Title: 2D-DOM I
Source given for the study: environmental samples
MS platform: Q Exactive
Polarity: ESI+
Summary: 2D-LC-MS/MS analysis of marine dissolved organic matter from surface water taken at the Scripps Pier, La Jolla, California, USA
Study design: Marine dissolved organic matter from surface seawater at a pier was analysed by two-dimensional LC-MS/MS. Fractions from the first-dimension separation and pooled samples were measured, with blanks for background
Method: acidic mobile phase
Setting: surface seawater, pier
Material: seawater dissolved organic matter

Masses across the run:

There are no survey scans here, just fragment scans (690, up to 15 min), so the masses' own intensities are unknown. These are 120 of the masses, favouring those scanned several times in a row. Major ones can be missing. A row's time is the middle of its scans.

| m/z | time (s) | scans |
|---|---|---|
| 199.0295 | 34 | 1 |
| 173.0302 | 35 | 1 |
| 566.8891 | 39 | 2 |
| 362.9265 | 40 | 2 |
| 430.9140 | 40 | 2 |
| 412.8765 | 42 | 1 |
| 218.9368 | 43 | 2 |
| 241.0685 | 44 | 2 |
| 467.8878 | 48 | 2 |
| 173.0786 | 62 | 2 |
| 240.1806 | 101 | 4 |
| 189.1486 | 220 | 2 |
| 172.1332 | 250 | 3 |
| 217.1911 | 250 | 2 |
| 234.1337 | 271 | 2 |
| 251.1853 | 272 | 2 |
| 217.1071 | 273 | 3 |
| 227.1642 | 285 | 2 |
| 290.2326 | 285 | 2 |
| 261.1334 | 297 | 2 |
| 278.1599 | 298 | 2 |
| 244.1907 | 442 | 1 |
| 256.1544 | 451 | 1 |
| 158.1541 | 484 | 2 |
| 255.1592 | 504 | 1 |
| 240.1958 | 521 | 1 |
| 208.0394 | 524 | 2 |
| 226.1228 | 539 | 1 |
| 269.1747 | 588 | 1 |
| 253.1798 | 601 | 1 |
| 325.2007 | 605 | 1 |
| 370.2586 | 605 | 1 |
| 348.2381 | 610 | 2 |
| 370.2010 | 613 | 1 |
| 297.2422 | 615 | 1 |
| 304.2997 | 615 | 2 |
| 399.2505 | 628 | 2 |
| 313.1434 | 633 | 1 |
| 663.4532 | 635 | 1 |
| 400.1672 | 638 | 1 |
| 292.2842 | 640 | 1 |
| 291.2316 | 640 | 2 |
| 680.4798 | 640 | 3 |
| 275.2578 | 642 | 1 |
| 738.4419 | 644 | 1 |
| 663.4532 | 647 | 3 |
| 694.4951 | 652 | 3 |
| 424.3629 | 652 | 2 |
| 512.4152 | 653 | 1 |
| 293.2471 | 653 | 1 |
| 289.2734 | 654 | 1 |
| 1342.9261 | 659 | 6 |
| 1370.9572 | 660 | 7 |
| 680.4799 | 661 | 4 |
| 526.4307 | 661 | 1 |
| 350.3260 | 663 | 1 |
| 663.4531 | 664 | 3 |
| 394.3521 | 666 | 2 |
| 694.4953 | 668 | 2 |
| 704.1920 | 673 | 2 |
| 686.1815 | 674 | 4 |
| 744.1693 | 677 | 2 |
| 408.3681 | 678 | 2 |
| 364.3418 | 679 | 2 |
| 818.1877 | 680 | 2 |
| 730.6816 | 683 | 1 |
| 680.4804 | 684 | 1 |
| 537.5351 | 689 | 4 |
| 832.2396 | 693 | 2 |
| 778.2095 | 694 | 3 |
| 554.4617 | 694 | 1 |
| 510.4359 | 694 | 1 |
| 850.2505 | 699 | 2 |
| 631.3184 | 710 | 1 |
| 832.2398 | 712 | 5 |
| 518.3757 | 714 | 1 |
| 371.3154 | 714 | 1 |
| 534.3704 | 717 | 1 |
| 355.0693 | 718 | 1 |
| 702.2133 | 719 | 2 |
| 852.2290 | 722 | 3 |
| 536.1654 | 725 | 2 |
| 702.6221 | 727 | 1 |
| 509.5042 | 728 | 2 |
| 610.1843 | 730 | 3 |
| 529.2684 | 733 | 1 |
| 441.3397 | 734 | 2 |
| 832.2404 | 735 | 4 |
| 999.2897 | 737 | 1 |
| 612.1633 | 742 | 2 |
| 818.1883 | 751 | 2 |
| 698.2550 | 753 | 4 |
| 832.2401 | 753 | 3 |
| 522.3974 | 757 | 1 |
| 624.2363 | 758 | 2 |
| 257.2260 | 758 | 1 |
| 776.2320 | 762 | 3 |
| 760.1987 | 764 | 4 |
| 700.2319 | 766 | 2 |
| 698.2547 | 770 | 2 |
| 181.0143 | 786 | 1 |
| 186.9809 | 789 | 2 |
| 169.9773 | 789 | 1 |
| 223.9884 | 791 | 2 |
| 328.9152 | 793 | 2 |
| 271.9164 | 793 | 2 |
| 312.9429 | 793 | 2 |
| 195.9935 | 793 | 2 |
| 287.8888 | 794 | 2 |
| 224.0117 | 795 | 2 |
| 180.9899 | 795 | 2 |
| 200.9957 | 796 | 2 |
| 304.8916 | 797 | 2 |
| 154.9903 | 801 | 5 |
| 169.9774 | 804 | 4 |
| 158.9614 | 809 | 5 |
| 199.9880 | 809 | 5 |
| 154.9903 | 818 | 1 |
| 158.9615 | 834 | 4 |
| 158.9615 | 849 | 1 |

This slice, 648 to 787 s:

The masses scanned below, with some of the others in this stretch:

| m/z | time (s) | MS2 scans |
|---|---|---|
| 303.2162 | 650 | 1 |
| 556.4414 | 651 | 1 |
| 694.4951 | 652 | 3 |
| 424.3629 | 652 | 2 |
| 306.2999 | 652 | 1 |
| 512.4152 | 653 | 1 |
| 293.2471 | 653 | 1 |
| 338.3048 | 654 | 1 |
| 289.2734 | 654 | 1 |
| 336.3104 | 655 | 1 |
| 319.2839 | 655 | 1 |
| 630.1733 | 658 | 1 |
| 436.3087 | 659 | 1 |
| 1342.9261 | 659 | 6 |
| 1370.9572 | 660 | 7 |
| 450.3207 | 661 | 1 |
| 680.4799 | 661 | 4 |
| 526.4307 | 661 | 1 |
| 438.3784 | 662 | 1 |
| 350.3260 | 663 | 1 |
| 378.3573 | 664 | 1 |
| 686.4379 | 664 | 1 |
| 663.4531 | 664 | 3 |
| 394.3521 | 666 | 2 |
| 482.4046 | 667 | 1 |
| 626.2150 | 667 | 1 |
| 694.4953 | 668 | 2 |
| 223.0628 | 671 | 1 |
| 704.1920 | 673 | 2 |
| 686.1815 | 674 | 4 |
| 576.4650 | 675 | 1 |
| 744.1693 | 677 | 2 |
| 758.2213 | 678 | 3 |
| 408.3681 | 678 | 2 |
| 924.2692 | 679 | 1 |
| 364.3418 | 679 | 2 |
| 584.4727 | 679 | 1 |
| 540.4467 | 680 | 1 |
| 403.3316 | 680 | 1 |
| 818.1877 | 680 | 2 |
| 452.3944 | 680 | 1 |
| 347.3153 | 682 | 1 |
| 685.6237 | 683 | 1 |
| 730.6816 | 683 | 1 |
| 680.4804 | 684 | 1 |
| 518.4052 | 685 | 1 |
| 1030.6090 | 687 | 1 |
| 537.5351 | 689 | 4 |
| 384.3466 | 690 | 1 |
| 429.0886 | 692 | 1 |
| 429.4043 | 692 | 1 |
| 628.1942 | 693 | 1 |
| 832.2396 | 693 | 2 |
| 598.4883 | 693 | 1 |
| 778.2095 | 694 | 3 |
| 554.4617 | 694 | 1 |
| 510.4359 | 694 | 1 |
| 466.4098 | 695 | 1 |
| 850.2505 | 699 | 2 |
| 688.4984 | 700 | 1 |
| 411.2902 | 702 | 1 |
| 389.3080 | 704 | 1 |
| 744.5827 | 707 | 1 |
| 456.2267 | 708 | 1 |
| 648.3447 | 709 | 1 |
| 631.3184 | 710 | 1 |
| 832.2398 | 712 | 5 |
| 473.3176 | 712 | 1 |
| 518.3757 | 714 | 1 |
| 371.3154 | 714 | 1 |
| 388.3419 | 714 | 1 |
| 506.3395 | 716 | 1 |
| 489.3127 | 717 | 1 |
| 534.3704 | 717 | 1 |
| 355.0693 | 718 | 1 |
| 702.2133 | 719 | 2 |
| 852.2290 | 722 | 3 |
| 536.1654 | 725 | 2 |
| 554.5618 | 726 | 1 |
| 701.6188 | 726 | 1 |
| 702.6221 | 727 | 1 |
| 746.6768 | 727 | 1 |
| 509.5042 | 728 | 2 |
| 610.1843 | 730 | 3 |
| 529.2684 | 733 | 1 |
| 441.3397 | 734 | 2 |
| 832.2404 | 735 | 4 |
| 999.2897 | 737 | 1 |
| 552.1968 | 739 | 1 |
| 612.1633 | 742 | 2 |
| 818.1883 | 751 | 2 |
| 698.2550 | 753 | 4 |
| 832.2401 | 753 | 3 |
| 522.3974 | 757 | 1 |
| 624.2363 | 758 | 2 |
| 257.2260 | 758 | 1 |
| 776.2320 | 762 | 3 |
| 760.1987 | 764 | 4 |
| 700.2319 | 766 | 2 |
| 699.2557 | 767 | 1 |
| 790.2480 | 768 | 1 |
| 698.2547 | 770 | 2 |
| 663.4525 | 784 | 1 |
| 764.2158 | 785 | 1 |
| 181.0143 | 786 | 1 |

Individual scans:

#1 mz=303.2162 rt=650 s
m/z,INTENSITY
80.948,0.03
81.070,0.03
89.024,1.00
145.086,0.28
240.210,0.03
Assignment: Ion C16H31O5+, likely [M+H]+ of C16H30O5; structure open. Estimated probability 0.98.
Peaks:
  89.024 C3H5O3+
  145.086 C7H13O3+ (loss of C9H18O2)

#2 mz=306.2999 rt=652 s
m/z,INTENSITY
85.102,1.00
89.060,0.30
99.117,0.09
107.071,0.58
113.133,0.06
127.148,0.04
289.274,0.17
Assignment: Ion C17H40NO3+, likely [M+NH4]+ of C17H36O3; structure open. Estimated probability 0.93.
Peaks:
  85.102 C6H13+
  99.117 C7H15+
  107.071 C4H11O3+ (loss of C13H29N)
  113.133 C8H17+
  289.274 C17H37O3+ (loss of NH3)
Ranked candidates for C17H36O3 [M+NH4]+:
  2-(2-tridecoxyethoxy)ethanol, CCCCCCCCCCCCCOCCOCCO, p=0.16
  2-[2-(11-methyldodecoxy)ethoxy]ethanol, CC(C)CCCCCCCCCCOCCOCCO, p=0.08
  CCC(C)CCCCCCCCCOCCOCCO (in silico), p=0.03
  not listed, p=0.73

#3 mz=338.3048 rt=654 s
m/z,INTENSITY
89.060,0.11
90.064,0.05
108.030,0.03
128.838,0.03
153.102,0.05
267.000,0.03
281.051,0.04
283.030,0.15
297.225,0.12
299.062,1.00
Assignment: Reads as siloxane background ion. Estimated probability 0.95.

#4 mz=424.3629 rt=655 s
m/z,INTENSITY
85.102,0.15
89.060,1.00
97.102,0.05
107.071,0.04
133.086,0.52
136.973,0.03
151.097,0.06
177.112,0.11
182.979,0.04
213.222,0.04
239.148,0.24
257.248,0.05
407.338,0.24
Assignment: Likely Laureth-5, CCCCCCCCCCCCOCCOCCOCCOCCOCCO or a close isomer (C22H46O6, [M+NH4]+). Estimated probability 0.82.
Peaks:
  85.102 C6H13+
  97.102 C7H13+
  151.097 C6H15O4+
  239.148 C10H23O6+ (loss of C12H27N)
  407.338 C22H47O6+ (loss of NH3)

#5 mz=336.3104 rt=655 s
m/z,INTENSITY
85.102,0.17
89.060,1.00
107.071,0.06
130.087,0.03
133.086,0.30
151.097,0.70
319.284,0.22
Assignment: Likely Triethylene Glycol Monododecyl Ether, CCCCCCCCCCCCOCCOCCOCCO or a close isomer (C18H38O4, [M+NH4]+). Estimated probability 0.72.
Peaks:
  85.102 C6H13+
  107.071 C4H11O3+
  151.097 C6H15O4+ (loss of C12H27N)
  319.284 C18H39O4+ (loss of NH3)

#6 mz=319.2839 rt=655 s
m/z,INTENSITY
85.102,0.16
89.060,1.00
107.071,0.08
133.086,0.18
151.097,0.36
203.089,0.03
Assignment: Elutes with scan 5, and together they fit one molecule, C18H38O4, as [M+NH4]+ there and [M+H]+ here. Neutral formula C18H38O4 ([M+H]+); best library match Triethylene Glycol Monododecyl Ether, SMILES C(CCCC)CCCCCCCOCCOCCOCCO. Branching and double-bond position are not determined by this spectrum.
Peaks:
  85.102 C6H13+
  107.071 C4H11O3+
  151.097 C6H15O4+ (loss of C12H24)

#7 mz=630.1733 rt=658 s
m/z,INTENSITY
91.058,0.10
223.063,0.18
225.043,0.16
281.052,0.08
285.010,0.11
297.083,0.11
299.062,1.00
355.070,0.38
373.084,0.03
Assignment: Reads as siloxane background ion. Estimated probability 0.95.

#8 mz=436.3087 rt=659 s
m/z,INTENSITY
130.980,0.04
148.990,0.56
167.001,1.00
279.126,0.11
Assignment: Best ion formula, uncertain: C22H46NO5S+. Estimated probability 0.73.
Peaks:
  130.980 C4H3O3S+
  148.990 C4H5O4S+
  167.001 C4H7O5S+
  279.126 C12H23O5S+ (loss of C10H23N)

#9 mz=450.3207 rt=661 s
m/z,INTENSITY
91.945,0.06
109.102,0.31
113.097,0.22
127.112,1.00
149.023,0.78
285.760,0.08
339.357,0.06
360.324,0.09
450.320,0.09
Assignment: Best ion formula, uncertain: C26H44NO5+. Estimated probability 0.82.
Peaks:
  109.102 C8H13+
  113.097 C7H13O+
  127.112 C8H15O+
  149.023 C8H5O3+
  450.320 precursor

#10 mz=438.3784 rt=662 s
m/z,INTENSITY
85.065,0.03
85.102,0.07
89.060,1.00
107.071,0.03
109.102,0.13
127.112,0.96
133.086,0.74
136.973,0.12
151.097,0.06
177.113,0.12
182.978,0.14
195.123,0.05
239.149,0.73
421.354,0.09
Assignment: Ion C23H52NO6+, likely [M+NH4]+ of C23H48O6; structure open. Estimated probability 0.84.
Peaks:
  85.102 C6H13+
  109.102 C8H13+
  127.112 C8H15O+
  151.097 C6H15O4+
  195.123 C8H19O5+
  239.149 C10H23O6+ (loss of C13H29N)
  421.354 C23H49O6+ (loss of NH3)
Ranked candidates for C23H48O6 [M+NH4]+:
  2-[2-[2-[2-(2-tridecoxyethoxy)ethoxy]ethoxy]ethoxy]ethanol, CCCCCCCCCCCCCOCCOCCOCCOCCOCCO, p=0.13
  CCCCCCCCCCCC(C)OCCOCCOCCOCCOCCO (in silico), p=0.08
  CCCCCCCC(CCCCC)OCCOCCOCCOCCOCCO, p=0.03
  not listed, p=0.76

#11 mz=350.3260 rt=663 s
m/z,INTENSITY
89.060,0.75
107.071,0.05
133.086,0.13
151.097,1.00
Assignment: [M+NH4]+ of C19H40O4; a weak lead is 2-[2-(2-tridecoxyethoxy)ethoxy]ethanol, CCCCCCCCCCCCCOCCOCCOCCO or something close to it. Estimated probability 0.50.
Peaks:
  107.071 C4H11O3+
  151.097 C6H15O4+ (loss of C13H29N)

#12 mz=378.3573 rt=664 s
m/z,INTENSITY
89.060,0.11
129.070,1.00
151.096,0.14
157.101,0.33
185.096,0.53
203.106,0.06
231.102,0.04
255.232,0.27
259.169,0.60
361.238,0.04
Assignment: Best ion formula, uncertain: C21H48NO4+. A better scan would help confirm this.

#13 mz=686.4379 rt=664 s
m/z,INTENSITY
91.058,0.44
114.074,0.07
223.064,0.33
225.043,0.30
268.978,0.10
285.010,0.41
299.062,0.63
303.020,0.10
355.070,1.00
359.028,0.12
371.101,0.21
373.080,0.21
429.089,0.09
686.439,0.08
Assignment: Reads as siloxane background ion. Estimated probability 0.95.

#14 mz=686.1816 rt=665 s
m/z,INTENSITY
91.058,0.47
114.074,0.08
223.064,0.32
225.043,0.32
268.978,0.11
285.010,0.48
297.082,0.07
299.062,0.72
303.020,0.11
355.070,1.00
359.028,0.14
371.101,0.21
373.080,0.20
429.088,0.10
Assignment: Reads as siloxane background ion. Estimated probability 0.95.

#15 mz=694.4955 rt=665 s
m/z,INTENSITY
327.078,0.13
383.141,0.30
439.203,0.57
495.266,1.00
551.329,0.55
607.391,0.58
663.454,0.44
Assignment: Formula candidates: C43H69NO4P+ 0.12. Neutral losses: CH5N to 663.454.

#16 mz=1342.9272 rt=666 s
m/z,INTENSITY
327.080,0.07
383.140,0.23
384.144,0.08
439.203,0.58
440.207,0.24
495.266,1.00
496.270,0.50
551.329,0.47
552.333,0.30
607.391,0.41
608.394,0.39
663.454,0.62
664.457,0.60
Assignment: Best ion formula, uncertain: C84H130NO8P2+. This ion alone may not settle the call. Some main peaks are unassigned, so the spectrum may be mixed.

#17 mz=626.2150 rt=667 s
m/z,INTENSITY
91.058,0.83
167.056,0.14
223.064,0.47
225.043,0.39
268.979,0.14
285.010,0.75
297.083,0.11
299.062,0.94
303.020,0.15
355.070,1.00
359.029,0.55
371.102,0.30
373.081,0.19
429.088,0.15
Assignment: Reads as siloxane background ion. Estimated probability 0.95.

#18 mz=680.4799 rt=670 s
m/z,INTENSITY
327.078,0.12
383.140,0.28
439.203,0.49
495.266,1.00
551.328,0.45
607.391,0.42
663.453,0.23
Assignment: [M+NH4]+ of C42H63O4P, probably Tris(2,4-di-tert-butylphenyl)phosphate, CC(C)(C)c1ccc(OP(=O)(Oc2ccc(C(C)(C)C)cc2C(C)(C)C)Oc2ccc(C(C)(C)C)cc2C(C)(C)C)c(C(C)(C)C)c1. Estimated probability 0.84.
Peaks:
  327.078 C18H16O4P+
  383.140 C22H24O4P+
  439.203 C26H32O4P+
  495.266 C30H40O4P+ (loss of C12H27N)
  551.328 C34H48O4P+ (loss of C8H19N)
  607.391 C38H56O4P+ (loss of C4H11N)
  663.453 C42H64O4P+ (loss of NH3)
Ranked candidates for C42H63O4P [M+NH4]+:
  Tris(2,4-di-tert-butylphenyl)phosphate, CC(C)(C)c1ccc(OP(=O)(Oc2ccc(C(C)(C)C)cc2C(C)(C)C)Oc2ccc(C(C)(C)C)cc2C(C)(C)C)c(C(C)(C)C)c1, p=0.84
  not listed, p=0.16

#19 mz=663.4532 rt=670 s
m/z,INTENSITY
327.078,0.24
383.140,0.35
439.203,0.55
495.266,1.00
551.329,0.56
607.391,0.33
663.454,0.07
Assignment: Appears at about the same time as scan 18, and the two masses fit one molecule, C42H63O4P, as [M+NH4]+ there and [M+H]+ here. C42H63O4P, seen as [M+H]+. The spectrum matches Tris(2,4-di-tert-butylphenyl)phosphate, CC(C)(C)c1ccc(OP(=O)(Oc2ccc(C(C)(C)C)cc2C(C)(C)C)Oc2ccc(C(C)(C)C)cc2C(C)(C)C)c(C(C)(C)C)c1 (MSI level 2).
Peaks:
  383.140 C22H24O4P+
  439.203 C26H32O4P+
  495.266 C30H40O4P+ (loss of C12H24)
  551.329 C34H48O4P+ (loss of C8H16)
  607.391 C38H56O4P+ (loss of C4H8)
  663.454 precursor

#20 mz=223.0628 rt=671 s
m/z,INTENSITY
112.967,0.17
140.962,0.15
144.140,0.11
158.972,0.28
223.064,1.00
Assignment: Likely iron adduct ion: FeC8H18NONa+. A better scan would help confirm this. Estimated probability 0.69.

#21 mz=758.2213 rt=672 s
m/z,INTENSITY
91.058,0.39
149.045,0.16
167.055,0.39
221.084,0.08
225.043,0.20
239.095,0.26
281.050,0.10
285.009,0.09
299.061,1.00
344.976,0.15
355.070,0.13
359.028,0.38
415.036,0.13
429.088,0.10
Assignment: Reads as siloxane background ion. Estimated probability 0.95.

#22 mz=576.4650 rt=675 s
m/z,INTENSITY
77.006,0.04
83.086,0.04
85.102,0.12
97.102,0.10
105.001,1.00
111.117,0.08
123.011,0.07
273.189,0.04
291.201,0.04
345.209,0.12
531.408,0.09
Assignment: Ion C32H66NO5S+, likely [M+NH4]+ of C32H62O5S; structure open. Estimated probability 0.94. Class: Carboxylic acids and derivatives.
Peaks:
  77.006 C2H5OS+
  83.086 C6H11+
  85.102 C6H13+
  97.102 C7H13+
  105.001 C3H5O2S+
  111.117 C8H15+
  123.011 C3H7O3S+
  273.189 C15H29O2S+
  291.201 C15H31O3S+
  531.408 C30H59O5S+ (loss of C2H7N)

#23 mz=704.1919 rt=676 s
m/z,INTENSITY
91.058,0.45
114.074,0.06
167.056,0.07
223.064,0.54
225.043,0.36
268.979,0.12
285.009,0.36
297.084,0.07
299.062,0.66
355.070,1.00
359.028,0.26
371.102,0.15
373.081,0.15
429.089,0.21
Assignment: Reads as siloxane background ion. Estimated probability 0.95.

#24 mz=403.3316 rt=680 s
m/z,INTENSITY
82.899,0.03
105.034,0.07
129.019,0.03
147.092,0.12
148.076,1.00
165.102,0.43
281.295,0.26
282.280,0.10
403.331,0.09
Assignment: Ion C25H43N2O2+, likely [M+H]+ of C25H42N2O2; structure open. Estimated probability 0.99.
Peaks:
  105.034 C7H5O+
  147.092 C9H11N2+
  148.076 C9H10NO+
  165.102 C9H13N2O+
  281.295 C18H37N2+ (loss of C7H6O2)
  282.280 C18H36NO+ (loss of C7H7NO)
  403.331 precursor

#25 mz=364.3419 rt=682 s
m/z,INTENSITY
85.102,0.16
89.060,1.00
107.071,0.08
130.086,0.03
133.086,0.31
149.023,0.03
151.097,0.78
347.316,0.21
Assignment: [M+NH4]+ of C20H42O4; a weak lead is 2-[2-(2-tetradecoxyethoxy)ethoxy]ethanol, CCCCCCCCCCCCCCOCCOCCOCCO or something close to it. Estimated probability 0.61.
Peaks:
  85.102 C6H13+
  107.071 C4H11O3+
  151.097 C6H15O4+
  347.316 C20H43O4+ (loss of NH3)

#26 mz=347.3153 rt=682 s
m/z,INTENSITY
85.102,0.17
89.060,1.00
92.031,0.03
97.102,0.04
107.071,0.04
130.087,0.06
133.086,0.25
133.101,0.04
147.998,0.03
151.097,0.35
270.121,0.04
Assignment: Comes out with scan 25, and together they fit one molecule, C20H42O4, as [M+NH4]+ there and [M+H]+ here. So this ion is probably C20H43O4+.
Peaks:
  85.102 C6H13+
  107.071 C4H11O3+
  133.101 C10H13+
  151.097 C6H15O4+ (loss of C14H28)

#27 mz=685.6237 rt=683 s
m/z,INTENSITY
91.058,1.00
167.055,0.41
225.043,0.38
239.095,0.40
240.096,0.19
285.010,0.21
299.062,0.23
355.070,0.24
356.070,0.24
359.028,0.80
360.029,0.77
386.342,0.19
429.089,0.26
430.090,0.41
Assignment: No confident match or formula.

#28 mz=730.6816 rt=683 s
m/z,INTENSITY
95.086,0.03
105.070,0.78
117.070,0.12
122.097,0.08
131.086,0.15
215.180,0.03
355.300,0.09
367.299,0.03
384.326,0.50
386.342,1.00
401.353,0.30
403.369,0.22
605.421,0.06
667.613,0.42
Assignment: Formula candidates: C46H88N3O3+ 0.10.

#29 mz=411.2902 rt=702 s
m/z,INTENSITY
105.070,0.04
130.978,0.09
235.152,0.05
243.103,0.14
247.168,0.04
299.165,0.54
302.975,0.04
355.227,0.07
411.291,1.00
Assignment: Formula candidates: C27H39O3+ 0.35.

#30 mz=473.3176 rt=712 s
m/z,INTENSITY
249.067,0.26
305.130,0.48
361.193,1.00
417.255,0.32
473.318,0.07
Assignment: Ion C29H46O3P+, likely [M+H]+ of C29H45O3P; structure open. Estimated probability 0.93.
Peaks:
  249.067 C13H14O3P+
  305.130 C17H22O3P+ (loss of C12H24)
  361.193 C21H30O3P+ (loss of C8H16)
  417.255 C25H38O3P+ (loss of C4H8)
  473.318 precursor
Ranked candidates for C29H45O3P [M+H]+:
  CC(C)(C)c1ccc(OP(C)(=O)Oc2ccc(C(C)(C)C)cc2C(C)(C)C)c(C(C)(C)C)c1, p=0.25
  bis(2,4-ditert-butylphenyl) methyl phosphite, COP(Oc1ccc(C(C)(C)C)cc1C(C)(C)C)Oc1ccc(C(C)(C)C)cc1C(C)(C)C, p=0.14
  Cc1cc(C(C)(C)C)c(OP(O)Oc2ccc(C(C)(C)C)cc2C(C)(C)C)c(C(C)(C)C)c1, p=0.11
  not listed, p=0.50

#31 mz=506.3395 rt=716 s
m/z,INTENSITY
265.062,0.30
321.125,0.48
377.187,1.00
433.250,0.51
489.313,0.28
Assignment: Tentatively bis(2,4-ditert-butylphenyl) methyl phosphate, COP(=O)(Oc1ccc(C(C)(C)C)cc1C(C)(C)C)Oc1ccc(C(C)(C)C)cc1C(C)(C)C (C29H45O4P, [M+NH4]+). Estimated probability 0.64.
Peaks:
  265.062 C13H14O4P+
  321.125 C17H22O4P+ (loss of C12H27N)
  377.187 C21H30O4P+ (loss of C8H19N)
  433.250 C25H38O4P+ (loss of C4H11N)
  489.313 C29H46O4P+ (loss of NH3)
Ranked candidates for C29H45O4P [M+NH4]+:
  bis(2,4-ditert-butylphenyl) methyl phosphate, COP(=O)(Oc1ccc(C(C)(C)C)cc1C(C)(C)C)Oc1ccc(C(C)(C)C)cc1C(C)(C)C, p=0.64
  not listed, p=0.36

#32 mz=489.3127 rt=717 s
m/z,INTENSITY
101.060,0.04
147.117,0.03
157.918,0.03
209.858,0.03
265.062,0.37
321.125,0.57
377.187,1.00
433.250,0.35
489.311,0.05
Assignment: Comes out with scan 31, and together they fit one molecule, C29H45O4P, as [M+NH4]+ there and [M+H]+ here. So this ion is probably C29H46O4P+.
Peaks:
  265.062 C13H14O4P+
  321.125 C17H22O4P+ (loss of C12H24)
  377.187 C21H30O4P+ (loss of C8H16)
  433.250 C25H38O4P+ (loss of C4H8)
  489.311 precursor

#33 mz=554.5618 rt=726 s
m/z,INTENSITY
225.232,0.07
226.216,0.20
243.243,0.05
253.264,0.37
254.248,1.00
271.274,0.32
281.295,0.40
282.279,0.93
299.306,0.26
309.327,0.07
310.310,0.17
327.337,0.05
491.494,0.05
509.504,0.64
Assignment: Formula candidates: C34H72N3O2+ 0.25. Neutral losses: C2H7N to 509.504.

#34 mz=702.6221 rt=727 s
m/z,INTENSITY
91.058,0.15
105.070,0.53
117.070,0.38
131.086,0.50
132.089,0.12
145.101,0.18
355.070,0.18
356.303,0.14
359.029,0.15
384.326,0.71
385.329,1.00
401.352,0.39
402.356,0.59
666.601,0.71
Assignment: Reads as siloxane background ion. A better scan would help confirm this. Estimated probability 0.93.

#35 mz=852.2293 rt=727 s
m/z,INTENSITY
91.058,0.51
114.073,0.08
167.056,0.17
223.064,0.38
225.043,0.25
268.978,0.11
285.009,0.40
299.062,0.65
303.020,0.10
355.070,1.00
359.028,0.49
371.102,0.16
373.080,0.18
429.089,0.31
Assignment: Reads as siloxane background ion. Estimated probability 0.95.

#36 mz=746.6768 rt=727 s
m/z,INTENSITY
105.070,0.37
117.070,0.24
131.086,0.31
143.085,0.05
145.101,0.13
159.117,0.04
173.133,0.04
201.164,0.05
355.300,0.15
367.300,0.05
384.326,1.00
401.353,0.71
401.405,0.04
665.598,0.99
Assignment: Formula candidates: C46H88N3O4+ 0.11.

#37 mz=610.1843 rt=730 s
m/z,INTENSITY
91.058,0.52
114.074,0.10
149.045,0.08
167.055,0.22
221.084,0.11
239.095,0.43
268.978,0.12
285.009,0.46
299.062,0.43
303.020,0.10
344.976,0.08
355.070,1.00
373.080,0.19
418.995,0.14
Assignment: Reads as siloxane background ion. Estimated probability 0.95.

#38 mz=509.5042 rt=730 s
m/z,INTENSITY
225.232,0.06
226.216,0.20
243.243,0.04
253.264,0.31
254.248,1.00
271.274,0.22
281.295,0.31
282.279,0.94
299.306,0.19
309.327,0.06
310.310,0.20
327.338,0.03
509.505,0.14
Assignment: Ion C32H65N2O2+, likely [M+H]+ of C32H64N2O2; structure open. Estimated probability 0.94.
Peaks:
  225.232 C14H29N2+
  226.216 C14H28NO+
  243.243 C14H31N2O+
  253.264 C16H33N2+
  254.248 C16H32NO+
  271.274 C16H35N2O+
  281.295 C18H37N2+
  282.279 C18H36NO+
  299.306 C18H39N2O+
  309.327 C20H41N2+
  310.310 C20H40NO+ (loss of C12H25NO)
  509.505 precursor
Ranked candidates for C32H64N2O2 [M+H]+:
  N-[2-(tetradecanoylamino)ethyl]hexadecanamide, CCCCCCCCCCCCCCCC(=O)NCCNC(=O)CCCCCCCCCCCCC, p=0.50
  not listed, p=0.50

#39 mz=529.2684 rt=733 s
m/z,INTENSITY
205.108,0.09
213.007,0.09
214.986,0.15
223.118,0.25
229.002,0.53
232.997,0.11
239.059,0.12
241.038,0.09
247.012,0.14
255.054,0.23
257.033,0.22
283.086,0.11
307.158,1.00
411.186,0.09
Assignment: Formula candidates: C23H45O11S+ 0.44.

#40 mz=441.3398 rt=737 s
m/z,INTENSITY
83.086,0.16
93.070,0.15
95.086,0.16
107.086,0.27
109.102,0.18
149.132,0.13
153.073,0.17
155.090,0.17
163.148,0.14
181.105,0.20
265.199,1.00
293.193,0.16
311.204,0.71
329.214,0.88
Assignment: Best ion formula, uncertain: C26H49O3S+. Estimated probability 0.76.
Peaks:
  83.086 C6H11+
  93.070 C7H9+
  95.086 C7H11+
  107.086 C8H11+
  109.102 C8H13+
  149.132 C11H17+
  153.073 C9H13S+
  155.090 C9H15S+
  163.148 C12H19+
  181.105 C11H17S+
  265.199 C17H29S+ (loss of C9H20O3)
  311.204 C18H31O2S+ (loss of C8H18O)
  329.214 C18H33O3S+ (loss of C8H16)

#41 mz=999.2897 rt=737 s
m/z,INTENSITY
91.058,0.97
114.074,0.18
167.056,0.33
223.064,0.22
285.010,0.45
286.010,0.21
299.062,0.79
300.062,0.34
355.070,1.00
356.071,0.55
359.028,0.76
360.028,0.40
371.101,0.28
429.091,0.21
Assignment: Reads as siloxane background ion. Estimated probability 0.95.

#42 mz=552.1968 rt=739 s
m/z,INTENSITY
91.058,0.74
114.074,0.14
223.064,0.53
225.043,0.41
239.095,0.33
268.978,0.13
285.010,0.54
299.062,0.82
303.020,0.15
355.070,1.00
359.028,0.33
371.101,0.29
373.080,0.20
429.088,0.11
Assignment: Reads as siloxane background ion. Estimated probability 0.95.

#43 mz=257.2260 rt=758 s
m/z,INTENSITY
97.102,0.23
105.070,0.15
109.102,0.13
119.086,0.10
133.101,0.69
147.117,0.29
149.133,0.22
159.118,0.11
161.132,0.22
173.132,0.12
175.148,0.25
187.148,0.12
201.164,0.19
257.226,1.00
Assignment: Ion formula C19H29+; adduct and structure open. Estimated probability 1.00.
Peaks:
  97.102 C7H13+ (loss of C12H16)
  105.070 C8H9+ (loss of C11H20)
  109.102 C8H13+ (loss of C11H16)
  119.086 C9H11+ (loss of C10H18)
  133.101 C10H13+ (loss of C9H16)
  147.117 C11H15+ (loss of C8H14)
  149.133 C11H17+ (loss of C8H12)
  159.118 C12H15+ (loss of C7H14)
  161.132 C12H17+ (loss of C7H12)
  173.132 C13H17+ (loss of C6H12)
  175.148 C13H19+ (loss of C6H10)
  187.148 C14H19+ (loss of C5H10)
  201.164 C15H21+ (loss of C4H8)
  257.226 precursor

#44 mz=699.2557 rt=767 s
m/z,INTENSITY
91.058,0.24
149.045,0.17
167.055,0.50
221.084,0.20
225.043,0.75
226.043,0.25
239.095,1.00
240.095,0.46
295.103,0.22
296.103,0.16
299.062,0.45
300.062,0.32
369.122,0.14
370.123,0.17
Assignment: Unassigned.

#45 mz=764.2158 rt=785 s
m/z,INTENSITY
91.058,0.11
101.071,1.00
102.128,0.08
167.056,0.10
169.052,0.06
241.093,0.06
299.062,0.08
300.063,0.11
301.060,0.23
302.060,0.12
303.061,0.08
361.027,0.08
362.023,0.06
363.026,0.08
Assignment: Not annotated.

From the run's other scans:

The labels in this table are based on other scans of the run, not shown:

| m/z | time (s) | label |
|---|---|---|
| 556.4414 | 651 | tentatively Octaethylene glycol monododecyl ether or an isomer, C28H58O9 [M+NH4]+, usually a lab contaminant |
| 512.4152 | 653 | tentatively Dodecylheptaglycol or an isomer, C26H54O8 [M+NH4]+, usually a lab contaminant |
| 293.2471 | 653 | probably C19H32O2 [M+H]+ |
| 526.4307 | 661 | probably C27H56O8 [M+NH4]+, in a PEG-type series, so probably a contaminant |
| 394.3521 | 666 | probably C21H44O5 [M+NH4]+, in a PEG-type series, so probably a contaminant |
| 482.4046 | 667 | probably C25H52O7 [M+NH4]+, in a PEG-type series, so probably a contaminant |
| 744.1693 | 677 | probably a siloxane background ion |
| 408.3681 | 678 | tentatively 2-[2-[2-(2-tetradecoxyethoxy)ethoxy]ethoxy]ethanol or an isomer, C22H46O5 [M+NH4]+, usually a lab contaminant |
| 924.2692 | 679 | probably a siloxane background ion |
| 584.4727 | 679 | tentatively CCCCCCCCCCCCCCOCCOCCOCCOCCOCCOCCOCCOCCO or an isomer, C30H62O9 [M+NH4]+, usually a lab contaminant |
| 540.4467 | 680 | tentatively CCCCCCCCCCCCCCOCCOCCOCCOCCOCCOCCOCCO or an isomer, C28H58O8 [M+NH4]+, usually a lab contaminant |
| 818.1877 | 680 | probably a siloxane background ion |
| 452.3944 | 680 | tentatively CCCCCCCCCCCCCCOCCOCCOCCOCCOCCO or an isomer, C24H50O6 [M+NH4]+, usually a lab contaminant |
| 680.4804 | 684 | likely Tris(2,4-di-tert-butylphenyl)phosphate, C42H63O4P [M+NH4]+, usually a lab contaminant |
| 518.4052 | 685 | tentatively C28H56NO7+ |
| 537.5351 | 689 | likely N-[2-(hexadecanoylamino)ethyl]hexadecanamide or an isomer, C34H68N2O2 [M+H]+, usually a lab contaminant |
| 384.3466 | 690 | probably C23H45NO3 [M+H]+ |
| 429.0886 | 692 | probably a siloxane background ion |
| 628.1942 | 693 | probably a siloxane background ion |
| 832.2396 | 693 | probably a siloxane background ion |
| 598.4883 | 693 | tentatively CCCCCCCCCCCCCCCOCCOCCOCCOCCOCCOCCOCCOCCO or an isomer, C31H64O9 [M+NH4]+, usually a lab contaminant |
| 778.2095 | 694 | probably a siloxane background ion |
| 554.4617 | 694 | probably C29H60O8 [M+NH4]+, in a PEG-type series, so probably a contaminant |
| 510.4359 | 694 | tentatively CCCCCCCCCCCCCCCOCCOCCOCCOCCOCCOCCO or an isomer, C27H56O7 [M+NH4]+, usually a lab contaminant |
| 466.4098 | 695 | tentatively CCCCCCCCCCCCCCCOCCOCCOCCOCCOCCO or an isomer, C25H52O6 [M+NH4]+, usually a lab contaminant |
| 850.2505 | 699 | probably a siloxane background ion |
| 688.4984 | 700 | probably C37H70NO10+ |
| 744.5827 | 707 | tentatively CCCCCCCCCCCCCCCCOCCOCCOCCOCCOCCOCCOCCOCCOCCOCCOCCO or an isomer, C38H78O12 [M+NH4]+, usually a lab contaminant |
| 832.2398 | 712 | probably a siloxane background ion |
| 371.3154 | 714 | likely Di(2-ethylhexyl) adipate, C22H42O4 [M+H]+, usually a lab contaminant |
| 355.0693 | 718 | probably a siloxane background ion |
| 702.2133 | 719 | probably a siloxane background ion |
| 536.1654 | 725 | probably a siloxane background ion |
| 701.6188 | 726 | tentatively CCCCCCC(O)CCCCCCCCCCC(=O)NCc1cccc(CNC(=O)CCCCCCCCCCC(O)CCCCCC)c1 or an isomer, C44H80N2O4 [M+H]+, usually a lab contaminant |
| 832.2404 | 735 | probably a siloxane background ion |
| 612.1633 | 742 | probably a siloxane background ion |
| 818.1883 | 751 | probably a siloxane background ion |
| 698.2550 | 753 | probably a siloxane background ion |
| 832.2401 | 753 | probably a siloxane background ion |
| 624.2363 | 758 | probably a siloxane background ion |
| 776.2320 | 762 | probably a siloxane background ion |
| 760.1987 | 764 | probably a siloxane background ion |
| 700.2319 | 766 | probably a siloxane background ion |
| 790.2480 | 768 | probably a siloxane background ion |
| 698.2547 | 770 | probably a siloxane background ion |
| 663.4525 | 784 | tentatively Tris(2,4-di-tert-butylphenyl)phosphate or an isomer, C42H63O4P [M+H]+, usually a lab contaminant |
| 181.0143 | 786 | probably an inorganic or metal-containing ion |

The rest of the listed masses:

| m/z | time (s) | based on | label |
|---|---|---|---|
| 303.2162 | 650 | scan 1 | probably C16H30O5 [M+H]+ |
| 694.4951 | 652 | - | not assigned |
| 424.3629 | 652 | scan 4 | likely Laureth-5 or an isomer, C22H46O6 [M+NH4]+, usually a lab contaminant |
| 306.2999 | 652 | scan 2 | probably C17H36O3 [M+NH4]+, in a PEG-type series, so probably a contaminant |
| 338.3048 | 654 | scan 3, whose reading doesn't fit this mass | not assigned |
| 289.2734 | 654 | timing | probably [M+H]+ of the molecule that gives 306.2999 (C17H36O3), in a PEG-type series, so probably a contaminant |
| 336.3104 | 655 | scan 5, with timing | probably [M+NH4]+ of the molecule that gives 319.2839 (putatively Triethylene Glycol Monododecyl Ether or an isomer), usually a lab contaminant |
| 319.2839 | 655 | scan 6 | putatively Triethylene Glycol Monododecyl Ether or an isomer, C18H38O4 [M+H]+, usually a lab contaminant |
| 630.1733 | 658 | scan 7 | probably a siloxane background ion |
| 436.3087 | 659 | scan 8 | tentatively C22H46NO5S+ |
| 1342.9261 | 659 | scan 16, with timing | probably [2M+NH4]+ of the molecule that gives 663.4531 (putatively Tris(2,4-di-tert-butylphenyl)phosphate), usually a lab contaminant |
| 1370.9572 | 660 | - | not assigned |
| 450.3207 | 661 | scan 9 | tentatively C26H44NO5+ |
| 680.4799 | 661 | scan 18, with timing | probably [M+NH4]+ of the molecule that gives 663.4531 (putatively Tris(2,4-di-tert-butylphenyl)phosphate), usually a lab contaminant |
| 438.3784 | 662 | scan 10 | probably C23H48O6 [M+NH4]+, in a PEG-type series, so probably a contaminant |
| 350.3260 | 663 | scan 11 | tentatively 2-[2-(2-tridecoxyethoxy)ethoxy]ethanol or an isomer, C19H40O4 [M+NH4]+, usually a lab contaminant |
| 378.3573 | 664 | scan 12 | tentatively C21H48NO4+ |
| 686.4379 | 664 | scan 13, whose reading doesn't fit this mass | not assigned |
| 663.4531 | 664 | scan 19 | putatively Tris(2,4-di-tert-butylphenyl)phosphate, C42H63O4P [M+H]+, usually a lab contaminant |
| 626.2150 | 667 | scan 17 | probably a siloxane background ion |
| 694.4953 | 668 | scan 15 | not assigned |
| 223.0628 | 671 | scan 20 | probably an iron adduct ion |
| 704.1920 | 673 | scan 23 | probably a siloxane background ion |
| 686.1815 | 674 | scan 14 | probably a siloxane background ion |
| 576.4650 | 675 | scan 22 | probably C32H62O5S [M+NH4]+ |
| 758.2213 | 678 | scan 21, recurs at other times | probably a siloxane background ion (perhaps background, or a peak's tail) |
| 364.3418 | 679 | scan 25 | tentatively 2-[2-(2-tetradecoxyethoxy)ethoxy]ethanol or an isomer, C20H42O4 [M+NH4]+, usually a lab contaminant |
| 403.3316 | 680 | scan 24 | probably C25H42N2O2 [M+H]+ |
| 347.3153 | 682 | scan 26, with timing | probably [M+H]+ of the molecule that gives 364.3418 (tentatively 2-[2-(2-tetradecoxyethoxy)ethoxy]ethanol or an isomer), usually a lab contaminant |
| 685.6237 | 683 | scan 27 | not assigned |
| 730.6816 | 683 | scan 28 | not assigned |
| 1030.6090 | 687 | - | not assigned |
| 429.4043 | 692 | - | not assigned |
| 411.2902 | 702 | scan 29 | not assigned |
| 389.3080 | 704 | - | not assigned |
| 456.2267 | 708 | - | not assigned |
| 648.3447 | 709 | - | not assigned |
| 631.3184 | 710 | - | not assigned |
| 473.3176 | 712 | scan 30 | probably C29H45O3P [M+H]+ |
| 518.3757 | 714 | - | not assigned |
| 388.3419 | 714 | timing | probably [M+NH4]+ of the molecule that gives 371.3154 (likely Di(2-ethylhexyl) adipate), usually a lab contaminant |
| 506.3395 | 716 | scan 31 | tentatively bis(2,4-ditert-butylphenyl) methyl phosphate, C29H45O4P [M+NH4]+, usually a lab contaminant |
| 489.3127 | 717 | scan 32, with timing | probably [M+H]+ of the molecule that gives 506.3395 (tentatively bis(2,4-ditert-butylphenyl) methyl phosphate), usually a lab contaminant |
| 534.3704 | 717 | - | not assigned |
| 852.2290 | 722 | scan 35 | probably a siloxane background ion |
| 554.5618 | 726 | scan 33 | not assigned |
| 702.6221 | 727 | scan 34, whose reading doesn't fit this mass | not assigned |
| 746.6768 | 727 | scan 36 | not assigned |
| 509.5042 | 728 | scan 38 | probably C32H64N2O2 [M+H]+ |
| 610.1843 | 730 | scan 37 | probably a siloxane background ion |
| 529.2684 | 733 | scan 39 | not assigned |
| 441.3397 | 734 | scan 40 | tentatively C26H49O3S+ |
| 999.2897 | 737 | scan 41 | probably a siloxane background ion |
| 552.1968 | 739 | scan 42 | probably a siloxane background ion |
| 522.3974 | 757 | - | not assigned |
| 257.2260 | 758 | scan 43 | C19H29+ |
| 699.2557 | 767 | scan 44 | not assigned |
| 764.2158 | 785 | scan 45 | not assigned |

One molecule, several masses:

- At 652 s, 2 masses probably come from one molecule, C17H36O3, in a PEG-type series, so probably a contaminant: 306.2999 [M+NH4]+ and 289.2734 [M+H]+.
- At 655 s, 2 masses probably come from one molecule, putatively Triethylene Glycol Monododecyl Ether or an isomer (C18H38O4), usually a lab contaminant: 319.2839 [M+H]+ and 336.3104 [M+NH4]+.
- At 664 s, 3 masses probably come from one molecule, putatively Tris(2,4-di-tert-butylphenyl)phosphate (C42H63O4P), usually a lab contaminant: 663.4531 [M+H]+, 680.4799 [M+NH4]+ and 1342.9261 [2M+NH4]+.
- At 679 s, 2 masses probably come from one molecule, tentatively 2-[2-(2-tetradecoxyethoxy)ethoxy]ethanol or an isomer (C20H42O4), usually a lab contaminant: 364.3418 [M+NH4]+ and 347.3153 [M+H]+.
- At 714 s, 2 masses probably come from one molecule, likely Di(2-ethylhexyl) adipate (C22H42O4), usually a lab contaminant: 371.3154 [M+H]+ and 388.3419 [M+NH4]+.
- At 716 s, 2 masses probably come from one molecule, tentatively bis(2,4-ditert-butylphenyl) methyl phosphate (C29H45O4P), usually a lab contaminant: 506.3395 [M+NH4]+ and 489.3127 [M+H]+.